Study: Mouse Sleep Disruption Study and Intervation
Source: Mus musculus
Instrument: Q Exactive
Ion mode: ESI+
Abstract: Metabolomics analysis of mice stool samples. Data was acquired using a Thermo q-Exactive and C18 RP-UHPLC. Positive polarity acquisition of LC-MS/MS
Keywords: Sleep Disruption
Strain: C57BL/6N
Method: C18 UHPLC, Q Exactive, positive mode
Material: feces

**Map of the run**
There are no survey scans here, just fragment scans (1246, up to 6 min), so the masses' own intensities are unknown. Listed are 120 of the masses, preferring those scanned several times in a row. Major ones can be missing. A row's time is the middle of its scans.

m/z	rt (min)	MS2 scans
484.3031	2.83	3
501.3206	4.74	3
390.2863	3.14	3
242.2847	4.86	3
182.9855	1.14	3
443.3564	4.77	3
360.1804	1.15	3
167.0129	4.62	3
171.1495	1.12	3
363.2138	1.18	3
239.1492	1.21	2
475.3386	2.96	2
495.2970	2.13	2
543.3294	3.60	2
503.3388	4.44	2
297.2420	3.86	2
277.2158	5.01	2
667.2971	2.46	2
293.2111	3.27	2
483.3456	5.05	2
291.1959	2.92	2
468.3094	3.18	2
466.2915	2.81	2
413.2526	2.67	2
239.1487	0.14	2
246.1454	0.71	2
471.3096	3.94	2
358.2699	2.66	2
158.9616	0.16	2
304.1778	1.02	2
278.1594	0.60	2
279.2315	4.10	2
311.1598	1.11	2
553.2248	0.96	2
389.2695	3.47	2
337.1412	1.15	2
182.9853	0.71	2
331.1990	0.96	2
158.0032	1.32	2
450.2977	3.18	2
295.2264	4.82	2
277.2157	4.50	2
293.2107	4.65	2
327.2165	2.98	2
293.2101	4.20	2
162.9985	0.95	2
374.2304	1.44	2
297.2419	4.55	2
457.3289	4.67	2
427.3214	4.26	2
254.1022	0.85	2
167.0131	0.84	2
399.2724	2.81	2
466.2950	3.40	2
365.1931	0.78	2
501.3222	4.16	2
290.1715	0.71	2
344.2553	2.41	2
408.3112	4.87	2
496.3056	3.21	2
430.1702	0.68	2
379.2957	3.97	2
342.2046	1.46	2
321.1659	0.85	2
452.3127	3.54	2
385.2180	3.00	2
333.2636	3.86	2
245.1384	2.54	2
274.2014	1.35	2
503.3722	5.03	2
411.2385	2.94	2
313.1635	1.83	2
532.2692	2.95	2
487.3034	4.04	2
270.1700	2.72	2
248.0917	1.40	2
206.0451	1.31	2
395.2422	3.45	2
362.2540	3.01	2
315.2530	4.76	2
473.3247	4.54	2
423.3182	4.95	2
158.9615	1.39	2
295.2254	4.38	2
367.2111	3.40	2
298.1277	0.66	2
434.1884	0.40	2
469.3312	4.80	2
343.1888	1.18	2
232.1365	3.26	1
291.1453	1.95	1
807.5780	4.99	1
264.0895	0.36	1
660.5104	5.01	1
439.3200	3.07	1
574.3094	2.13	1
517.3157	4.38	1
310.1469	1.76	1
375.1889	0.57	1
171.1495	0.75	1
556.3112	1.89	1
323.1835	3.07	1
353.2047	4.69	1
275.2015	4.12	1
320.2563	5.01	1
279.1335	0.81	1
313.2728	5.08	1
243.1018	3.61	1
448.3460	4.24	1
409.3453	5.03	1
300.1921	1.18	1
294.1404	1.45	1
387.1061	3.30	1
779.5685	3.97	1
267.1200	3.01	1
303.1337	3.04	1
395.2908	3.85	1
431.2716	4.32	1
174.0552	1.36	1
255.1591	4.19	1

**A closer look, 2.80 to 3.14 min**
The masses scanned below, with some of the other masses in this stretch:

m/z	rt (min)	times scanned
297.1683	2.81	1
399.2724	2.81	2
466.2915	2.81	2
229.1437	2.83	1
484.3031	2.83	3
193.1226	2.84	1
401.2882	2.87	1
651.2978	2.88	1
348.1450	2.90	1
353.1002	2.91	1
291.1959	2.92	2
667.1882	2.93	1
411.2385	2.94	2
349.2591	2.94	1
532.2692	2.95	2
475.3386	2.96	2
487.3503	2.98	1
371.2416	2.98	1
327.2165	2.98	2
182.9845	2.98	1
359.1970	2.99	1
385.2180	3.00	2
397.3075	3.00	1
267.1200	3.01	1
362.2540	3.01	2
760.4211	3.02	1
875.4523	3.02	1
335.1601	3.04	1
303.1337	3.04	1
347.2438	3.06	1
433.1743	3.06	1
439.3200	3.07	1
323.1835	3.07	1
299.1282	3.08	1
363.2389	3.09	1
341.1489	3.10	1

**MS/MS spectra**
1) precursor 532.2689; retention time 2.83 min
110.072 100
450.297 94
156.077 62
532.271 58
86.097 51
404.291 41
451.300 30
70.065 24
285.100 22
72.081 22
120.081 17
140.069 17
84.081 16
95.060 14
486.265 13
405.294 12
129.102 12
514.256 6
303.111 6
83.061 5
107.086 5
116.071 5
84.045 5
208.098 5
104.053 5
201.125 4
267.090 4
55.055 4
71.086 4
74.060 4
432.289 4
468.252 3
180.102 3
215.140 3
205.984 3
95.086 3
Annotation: Mass differences fit CH2O2 to 486.265. Ranked ion formulas (unconfirmed): C24H42N3O8S+ 0.53. Top candidate: [M+H]+ of C24H41N3O8S. Assuming C24H42N3O8S+: assigned ions: 514.256 C24H40N3O7S+, 486.265 C23H40N3O6S+, 450.297 C24H40N3O5+, 404.291 C23H38N3O3+, 303.111 C10H23O8S+, 285.100 C10H21O7S+, 208.098 C11H14NO3+, 201.125 C9H17N2O3+, 156.077 C6H10N3O2+, 129.102 C6H13N2O+, 120.081 C8H10N+, 116.071 C5H10NO2+, 110.072 C5H8N3+, 107.086 C8H11+, 104.053 C4H10NS+, 95.060 C5H7N2+, 86.097 C5H12N+, 84.081 C5H10N+, 84.045 C4H6NO+, 83.061 C4H7N2+, 72.081 C4H10N+, 70.065 C4H8N+.

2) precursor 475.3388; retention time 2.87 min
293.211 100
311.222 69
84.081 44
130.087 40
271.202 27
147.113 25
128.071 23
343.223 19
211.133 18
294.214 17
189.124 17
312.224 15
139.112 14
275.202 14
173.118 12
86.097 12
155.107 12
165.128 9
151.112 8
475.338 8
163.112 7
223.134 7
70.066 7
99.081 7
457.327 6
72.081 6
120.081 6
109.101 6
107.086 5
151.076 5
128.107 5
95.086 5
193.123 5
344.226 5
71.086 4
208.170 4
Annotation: Tentative composition C24H47N2O7+. Confidence 0.59.
Peaks: m/z 475.338 precursor; m/z 457.327 C24H45N2O6+ (loss of H2O); m/z 343.223 C17H31N2O5+; m/z 311.222 C18H31O4+; m/z 271.202 C14H27N2O3+; m/z 223.134 C13H19O3+; m/z 211.133 C12H19O3+; m/z 193.123 C12H17O2+; m/z 189.124 C8H17N2O3+; m/z 173.118 C9H17O3+; m/z 165.128 C11H17O+; m/z 163.112 C11H15O+; m/z 155.107 C9H15O2+; m/z 151.112 C10H15O+; m/z 151.076 C9H11O2+; m/z 147.113 C6H15N2O2+; m/z 139.112 C9H15O+; m/z 130.087 C6H12NO2+; m/z 128.107 C7H14NO+; m/z 128.071 C6H10NO2+; m/z 120.081 C8H10N+; m/z 109.101 C8H13+; m/z 107.086 C8H11+; m/z 99.081 C6H11O+; m/z 95.086 C7H11+; m/z 86.097 C5H12N+; m/z 84.081 C5H10N+; m/z 72.081 C4H10N+; m/z 71.086 C5H11+; m/z 70.066 C4H8N+

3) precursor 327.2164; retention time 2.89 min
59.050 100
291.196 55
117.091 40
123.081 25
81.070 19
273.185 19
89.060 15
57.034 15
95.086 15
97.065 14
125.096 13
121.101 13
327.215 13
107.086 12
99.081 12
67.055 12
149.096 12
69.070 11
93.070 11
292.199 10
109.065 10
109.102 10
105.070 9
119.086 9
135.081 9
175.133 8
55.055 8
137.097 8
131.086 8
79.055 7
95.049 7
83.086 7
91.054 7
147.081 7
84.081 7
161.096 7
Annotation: Ion C18H31O5+, likely [M+H]+ of C18H30O5; structure open. Confidence 0.72.
Peaks: m/z 327.215 precursor; m/z 291.196 C18H27O3+ (loss of 2 H2O); m/z 273.185 C18H25O2+ (loss of 3 H2O); m/z 175.133 C9H19O3+; m/z 161.096 C11H13O+; m/z 149.096 C10H13O+; m/z 147.081 C10H11O+; m/z 137.097 C9H13O+; m/z 135.081 C9H11O+; m/z 131.086 C10H11+; m/z 125.096 C8H13O+; m/z 123.081 C8H11O+; m/z 119.086 C9H11+; m/z 117.091 C6H13O2+; m/z 109.102 C8H13+; m/z 109.065 C7H9O+; m/z 107.086 C8H11+; m/z 105.070 C8H9+; m/z 99.081 C6H11O+; m/z 97.065 C6H9O+; m/z 95.086 C7H11+; m/z 95.049 C6H7O+; m/z 93.070 C7H9+; m/z 91.054 C7H7+; m/z 83.086 C6H11+; m/z 81.070 C6H9+; m/z 79.055 C6H7+; m/z 69.070 C5H9+; m/z 67.055 C5H7+; m/z 59.050 C3H7O+; m/z 57.034 C3H5O+; m/z 55.055 C4H7+

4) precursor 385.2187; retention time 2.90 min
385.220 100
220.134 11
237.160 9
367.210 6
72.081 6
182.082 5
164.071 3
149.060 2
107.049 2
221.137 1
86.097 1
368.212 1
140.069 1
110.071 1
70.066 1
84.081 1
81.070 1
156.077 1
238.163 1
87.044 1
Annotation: Mass differences fit H2O to 367.210. By mass alone: 86.097 C5H12N+, 84.081 C5H10N+, 72.081 C4H10N+, 70.066 C4H8N+.

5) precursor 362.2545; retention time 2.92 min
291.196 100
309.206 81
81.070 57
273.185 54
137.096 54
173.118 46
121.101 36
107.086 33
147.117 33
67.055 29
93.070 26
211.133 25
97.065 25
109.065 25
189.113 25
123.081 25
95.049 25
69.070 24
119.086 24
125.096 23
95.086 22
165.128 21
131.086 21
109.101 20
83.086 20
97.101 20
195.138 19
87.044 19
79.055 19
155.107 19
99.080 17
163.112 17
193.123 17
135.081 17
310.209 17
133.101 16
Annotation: Ion C18H36NO6+, likely [M+NH4]+ of C18H32O6; structure open. Confidence 0.98.
Peaks: m/z 309.206 C18H29O4+ (loss of 2 H2O + NH3); m/z 291.196 C18H27O3+; m/z 273.185 C18H25O2+; m/z 195.138 C12H19O2+; m/z 193.123 C12H17O2+; m/z 189.113 C9H17O4+; m/z 173.118 C9H17O3+; m/z 165.128 C11H17O+; m/z 163.112 C11H15O+; m/z 155.107 C9H15O2+; m/z 147.117 C11H15+; m/z 137.096 C9H13O+; m/z 135.081 C9H11O+; m/z 133.101 C10H13+; m/z 131.086 C10H11+; m/z 125.096 C8H13O+; m/z 123.081 C8H11O+; m/z 119.086 C9H11+; m/z 109.101 C8H13+; m/z 109.065 C7H9O+; m/z 107.086 C8H11+; m/z 99.080 C6H11O+; m/z 97.101 C7H13+; m/z 97.065 C6H9O+; m/z 95.086 C7H11+; m/z 95.049 C6H7O+; m/z 93.070 C7H9+; m/z 87.044 C4H7O2+; m/z 83.086 C6H11+; m/z 81.070 C6H9+; m/z 79.055 C6H7+; m/z 69.070 C5H9+; m/z 67.055 C5H7+
Chance of each structure for C18H32O6 [M+NH4]+: delta14-10-PhytoF, CCC(O)C=CC1OC(C(O)CCCCCCCC(=O)O)CC1O: 13%; delta14-9-PhytoF, CCC(O)C=CC(O)C1CC(O)C(CCCCCCCC(=O)O)O1: 9%; delta10-13-PhytoF, CCC1OC(C(O)C=CC(O)CCCCCCCC(=O)O)CC1O: 4%; FA 18:2+4O, CCC(O)C1CC(O)C(C=CC(O)CCCCCCCC(=O)O)O1: 4%; other: 70%

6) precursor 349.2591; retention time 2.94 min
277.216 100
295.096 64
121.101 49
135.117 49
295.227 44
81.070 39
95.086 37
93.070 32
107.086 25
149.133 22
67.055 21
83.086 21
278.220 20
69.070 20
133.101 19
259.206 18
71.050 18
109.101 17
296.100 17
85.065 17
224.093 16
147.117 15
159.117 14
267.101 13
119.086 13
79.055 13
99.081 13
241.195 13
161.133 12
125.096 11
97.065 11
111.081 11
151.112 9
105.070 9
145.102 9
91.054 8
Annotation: Ion C18H37O6+, likely [M+H]+ of C18H36O6; structure open. Confidence 0.96.
Peaks: m/z 295.227 C18H31O3+ (loss of 3 H2O); m/z 277.216 C18H29O2+; m/z 259.206 C18H27O+; m/z 161.133 C12H17+; m/z 159.117 C12H15+; m/z 151.112 C10H15O+; m/z 149.133 C11H17+; m/z 147.117 C11H15+; m/z 145.102 C11H13+; m/z 135.117 C10H15+; m/z 133.101 C10H13+; m/z 125.096 C8H13O+; m/z 119.086 C9H11+; m/z 111.081 C7H11O+; m/z 109.101 C8H13+; m/z 107.086 C8H11+; m/z 105.070 C8H9+; m/z 99.081 C6H11O+; m/z 97.065 C6H9O+; m/z 95.086 C7H11+; m/z 93.070 C7H9+; m/z 91.054 C7H7+; m/z 85.065 C5H9O+; m/z 83.086 C6H11+; m/z 81.070 C6H9+; m/z 79.055 C6H7+; m/z 71.050 C4H7O+; m/z 69.070 C5H9+; m/z 67.055 C5H7+
Chance of each structure for C18H36O6 [M+H]+: 9,10,12,13-Tetrahydroxyoctadecanoic acid, CCCCCC(O)C(O)CC(O)C(O)CCCCCCCC(=O)O: 19%; O=C(O)CCCCCCCC(O)CCC(O)C(O)CCCCCO (in silico): 5%; other: 76%

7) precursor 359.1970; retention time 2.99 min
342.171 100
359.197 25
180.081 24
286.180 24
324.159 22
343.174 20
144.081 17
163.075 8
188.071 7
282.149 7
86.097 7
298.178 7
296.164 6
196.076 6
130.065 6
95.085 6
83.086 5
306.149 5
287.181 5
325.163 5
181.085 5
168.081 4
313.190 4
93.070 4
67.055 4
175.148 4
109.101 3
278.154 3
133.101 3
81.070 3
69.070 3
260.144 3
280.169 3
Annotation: Ion C20H27N2O4+, likely [M+H]+ of C20H26N2O4; structure open. Confidence 0.86.
Peaks: m/z 359.197 precursor; m/z 342.171 C20H24NO4+ (loss of NH3); m/z 324.159 C20H22NO3+ (loss of H2O + NH3); m/z 306.149 C20H20NO2+ (loss of 2 H2O + NH3); m/z 296.164 C19H22NO2+ (loss of CH5NO2); m/z 286.180 C18H24NO2+ (loss of C2H3NO2); m/z 282.149 C18H20NO2+ (loss of C2H7NO2); m/z 196.076 C13H10NO+; m/z 188.071 C11H10NO2+; m/z 180.081 C13H10N+; m/z 168.081 C12H10N+; m/z 163.075 C10H11O2+; m/z 144.081 C10H10N+; m/z 130.065 C9H8N+; m/z 95.085 C7H11+; m/z 86.097 C5H12N+; m/z 83.086 C6H11+
Chance of each structure for C20H26N2O4 [M+H]+: O=C(O)CCCCCCCC1NC(C(=O)O)Cc2c1[nH]c1ccccc21 (in silico): 17%; other: 83%

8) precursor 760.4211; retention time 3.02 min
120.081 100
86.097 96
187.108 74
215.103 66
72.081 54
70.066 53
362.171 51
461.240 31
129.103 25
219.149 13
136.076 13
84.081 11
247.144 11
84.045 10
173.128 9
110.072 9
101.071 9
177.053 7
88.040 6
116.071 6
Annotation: Ion C37H58N7O10+, likely [M+H]+ of C37H57N7O10; structure open. Confidence 0.96.
Peaks: m/z 247.144 C14H19N2O2+; m/z 219.149 C13H19N2O+; m/z 187.108 C8H15N2O3+; m/z 177.053 C6H5N6O+; m/z 173.128 C8H17N2O2+; m/z 136.076 C8H10NO+; m/z 129.103 C6H13N2O+; m/z 120.081 C8H10N+; m/z 116.071 C5H10NO2+; m/z 110.072 C5H8N3+; m/z 101.071 C4H9N2O+; m/z 88.040 C3H6NO2+; m/z 86.097 C5H12N+; m/z 84.081 C5H10N+; m/z 84.045 C4H6NO+; m/z 72.081 C4H10N+; m/z 70.066 C4H8N+

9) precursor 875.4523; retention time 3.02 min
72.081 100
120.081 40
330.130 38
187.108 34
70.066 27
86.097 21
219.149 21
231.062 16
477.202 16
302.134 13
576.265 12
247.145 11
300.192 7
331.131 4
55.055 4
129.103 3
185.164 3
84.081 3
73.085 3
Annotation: Ion C41H63N8O13+, likely [M+H]+ of C41H62N8O13; structure open. Confidence 0.94.
Peaks: m/z 247.145 C14H19N2O2+; m/z 219.149 C13H19N2O+; m/z 187.108 C8H15N2O3+; m/z 120.081 C8H10N+; m/z 86.097 C5H12N+; m/z 72.081 C4H10N+; m/z 70.066 C4H8N+

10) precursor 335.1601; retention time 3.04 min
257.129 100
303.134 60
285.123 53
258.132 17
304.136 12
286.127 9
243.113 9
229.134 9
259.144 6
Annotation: Ion C17H23N2O5+, likely [M+H]+ of C17H22N2O5; structure open. Confidence 0.99.
Peaks: m/z 303.134 C16H19N2O4+ (loss of CH4O); m/z 285.123 C16H17N2O3+; m/z 259.144 C15H19N2O2+ (loss of C2H4O3); m/z 257.129 C15H17N2O2+ (loss of C2H6O3); m/z 243.113 C14H15N2O2+ (loss of C3H8O3); m/z 229.134 C14H17N2O+

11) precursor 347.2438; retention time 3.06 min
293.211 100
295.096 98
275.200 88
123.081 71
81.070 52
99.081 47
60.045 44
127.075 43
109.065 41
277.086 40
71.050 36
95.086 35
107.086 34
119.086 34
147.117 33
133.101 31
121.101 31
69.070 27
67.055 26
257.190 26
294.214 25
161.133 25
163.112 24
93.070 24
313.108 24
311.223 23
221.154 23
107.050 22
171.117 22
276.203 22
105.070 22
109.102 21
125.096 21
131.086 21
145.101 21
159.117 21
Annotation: Ion C18H35O6+, likely [M+H]+ of C18H34O6; structure open. Confidence 0.91.
Peaks: m/z 311.223 C18H31O4+ (loss of 2 H2O); m/z 293.211 C18H29O3+ (loss of 3 H2O); m/z 275.200 C18H27O2+; m/z 257.190 C18H25O+; m/z 171.117 C13H15+; m/z 163.112 C11H15O+; m/z 161.133 C12H17+; m/z 159.117 C12H15+; m/z 147.117 C11H15+; m/z 145.101 C11H13+; m/z 133.101 C10H13+; m/z 131.086 C10H11+; m/z 127.075 C7H11O2+; m/z 125.096 C8H13O+; m/z 123.081 C8H11O+; m/z 119.086 C9H11+; m/z 109.102 C8H13+; m/z 109.065 C7H9O+; m/z 107.086 C8H11+; m/z 107.050 C7H7O+; m/z 105.070 C8H9+; m/z 99.081 C6H11O+; m/z 95.086 C7H11+; m/z 93.070 C7H9+; m/z 81.070 C6H9+; m/z 71.050 C4H7O+; m/z 69.070 C5H9+; m/z 67.055 C5H7+

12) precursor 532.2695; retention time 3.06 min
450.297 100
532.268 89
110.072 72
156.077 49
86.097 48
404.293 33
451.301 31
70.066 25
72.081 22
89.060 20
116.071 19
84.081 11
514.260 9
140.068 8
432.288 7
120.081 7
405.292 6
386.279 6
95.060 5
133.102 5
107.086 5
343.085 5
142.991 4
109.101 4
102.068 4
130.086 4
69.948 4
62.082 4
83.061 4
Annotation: By mass alone: 120.081 C8H10N+, 116.071 C5H10NO2+, 95.060 C5H7N2+, 89.060 C4H9O2+, 86.097 C5H12N+, 84.081 C5H10N+, 72.081 C4H10N+, 70.066 C4H8N+.

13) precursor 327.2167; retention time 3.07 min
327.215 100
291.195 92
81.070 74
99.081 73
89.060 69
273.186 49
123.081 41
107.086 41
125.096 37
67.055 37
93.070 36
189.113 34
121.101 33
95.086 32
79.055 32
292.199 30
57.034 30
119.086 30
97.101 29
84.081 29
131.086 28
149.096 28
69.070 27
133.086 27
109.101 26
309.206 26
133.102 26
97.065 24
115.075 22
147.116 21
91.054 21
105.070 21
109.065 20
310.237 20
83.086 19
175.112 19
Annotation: Mass differences fit H2O to 309.206, 2 H2O to 291.195, 3 H2O to 273.186. By mass alone: 133.102 C10H13+, 119.086 C9H11+, 109.101 C8H13+, 107.086 C8H11+, 105.070 C8H9+, 97.101 C7H13+, 95.086 C7H11+, 93.070 C7H9+, 91.054 C7H7+, 89.060 C4H9O2+, 84.081 C5H10N+, 83.086 C6H11+, 81.070 C6H9+, 79.055 C6H7+, 69.070 C5H9+, 67.055 C5H7+, 57.034 C3H5O+.

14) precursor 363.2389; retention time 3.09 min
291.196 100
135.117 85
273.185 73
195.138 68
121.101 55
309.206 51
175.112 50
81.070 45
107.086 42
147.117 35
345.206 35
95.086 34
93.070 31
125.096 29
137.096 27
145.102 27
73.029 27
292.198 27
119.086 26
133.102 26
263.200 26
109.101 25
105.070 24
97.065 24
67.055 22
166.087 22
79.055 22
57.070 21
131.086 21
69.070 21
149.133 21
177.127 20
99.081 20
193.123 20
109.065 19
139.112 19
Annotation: Ion C18H35O7+, likely [M+H]+ of C18H34O7; structure open. Confidence 0.97.
Peaks: m/z 309.206 C18H29O4+ (loss of 3 H2O); m/z 291.196 C18H27O3+; m/z 273.185 C18H25O2+; m/z 263.200 C17H27O2+; m/z 195.138 C12H19O2+; m/z 193.123 C12H17O2+; m/z 177.127 C12H17O+; m/z 175.112 C12H15O+; m/z 149.133 C11H17+; m/z 147.117 C11H15+; m/z 145.102 C11H13+; m/z 139.112 C9H15O+; m/z 137.096 C9H13O+; m/z 135.117 C10H15+; m/z 133.102 C10H13+; m/z 131.086 C10H11+; m/z 125.096 C8H13O+; m/z 119.086 C9H11+; m/z 109.101 C8H13+; m/z 109.065 C7H9O+; m/z 107.086 C8H11+; m/z 105.070 C8H9+; m/z 99.081 C6H11O+; m/z 97.065 C6H9O+; m/z 95.086 C7H11+; m/z 93.070 C7H9+; m/z 81.070 C6H9+; m/z 79.055 C6H7+; m/z 73.029 C3H5O2+; m/z 69.070 C5H9+; m/z 67.055 C5H7+; m/z 57.070 C4H9+

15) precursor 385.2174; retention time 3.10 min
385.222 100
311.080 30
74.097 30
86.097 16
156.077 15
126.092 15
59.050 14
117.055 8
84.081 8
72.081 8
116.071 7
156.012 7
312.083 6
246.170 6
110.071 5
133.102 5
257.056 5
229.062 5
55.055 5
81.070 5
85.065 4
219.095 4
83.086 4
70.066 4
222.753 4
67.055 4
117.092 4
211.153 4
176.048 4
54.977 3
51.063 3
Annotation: By mass alone: 133.102 C10H13+, 117.092 C6H13O2+, 117.055 C5H9O3+, 116.071 C5H10NO2+, 86.097 C5H12N+, 84.081 C5H10N+, 83.086 C6H11+, 81.070 C6H9+, 74.097 C4H12N+, 72.081 C4H10N+, 70.066 C4H8N+, 67.055 C5H7+, 59.050 C3H7O+, 55.055 C4H7+.

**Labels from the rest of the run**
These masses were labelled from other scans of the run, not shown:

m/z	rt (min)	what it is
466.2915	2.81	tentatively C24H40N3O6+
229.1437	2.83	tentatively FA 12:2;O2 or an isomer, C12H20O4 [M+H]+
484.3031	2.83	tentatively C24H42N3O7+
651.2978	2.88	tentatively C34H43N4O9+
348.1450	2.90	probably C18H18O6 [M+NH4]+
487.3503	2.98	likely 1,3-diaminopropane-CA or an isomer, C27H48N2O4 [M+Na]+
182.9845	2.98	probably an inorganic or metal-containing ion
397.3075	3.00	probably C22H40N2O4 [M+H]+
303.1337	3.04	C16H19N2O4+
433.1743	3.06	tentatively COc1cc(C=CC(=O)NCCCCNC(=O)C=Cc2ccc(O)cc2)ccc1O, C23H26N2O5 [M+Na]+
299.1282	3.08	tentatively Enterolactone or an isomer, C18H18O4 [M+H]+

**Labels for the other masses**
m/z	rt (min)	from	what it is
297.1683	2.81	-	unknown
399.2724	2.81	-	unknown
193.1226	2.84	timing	probably [M+H-2H2O]+ of the molecule that gives 229.1437 (tentatively FA 12:2;O2 or an isomer)
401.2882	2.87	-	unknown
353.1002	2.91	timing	probably [M+Na]+ of the molecule that gives 348.1450 (C18H18O6)
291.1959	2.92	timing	probably [M+H-2H2O]+ of the molecule that gives 327.2165 (C18H30O5)
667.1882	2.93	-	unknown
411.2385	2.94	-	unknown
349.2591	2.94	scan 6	probably C18H36O6 [M+H]+
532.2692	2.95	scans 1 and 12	unknown
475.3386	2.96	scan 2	tentatively C24H47N2O7+
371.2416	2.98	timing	probably [M+Na]+ of the molecule that gives 349.2591 (C18H36O6)
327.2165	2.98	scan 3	probably C18H30O5 [M+H]+
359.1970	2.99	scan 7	probably C20H26N2O4 [M+H]+
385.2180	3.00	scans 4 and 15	unknown
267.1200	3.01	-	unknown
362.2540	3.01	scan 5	probably C18H32O6 [M+NH4]+
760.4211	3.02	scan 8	probably C37H57N7O10 [M+H]+
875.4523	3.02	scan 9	probably C41H62N8O13 [M+H]+
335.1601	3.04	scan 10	probably C17H22N2O5 [M+H]+
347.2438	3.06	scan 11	probably C18H34O6 [M+H]+
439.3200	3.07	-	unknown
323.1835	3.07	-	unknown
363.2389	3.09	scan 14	probably C18H34O7 [M+H]+
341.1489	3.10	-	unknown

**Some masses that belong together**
- At 2.83 min, 2 masses probably come from one molecule, tentatively FA 12:2;O2 or an isomer (C12H20O4): 229.1437 [M+H]+ and 193.1226 [M+H-2H2O]+.
- At 2.90 min, 2 masses probably come from one molecule, C18H18O6: 348.1450 [M+NH4]+ and 353.1002 [M+Na]+.
- At 2.94 min, 2 masses probably come from one molecule, C18H36O6: 349.2591 [M+H]+ and 371.2416 [M+Na]+.
- At 2.98 min, 2 masses probably come from one molecule, C18H30O5: 327.2165 [M+H]+ and 291.1959 [M+H-2H2O]+.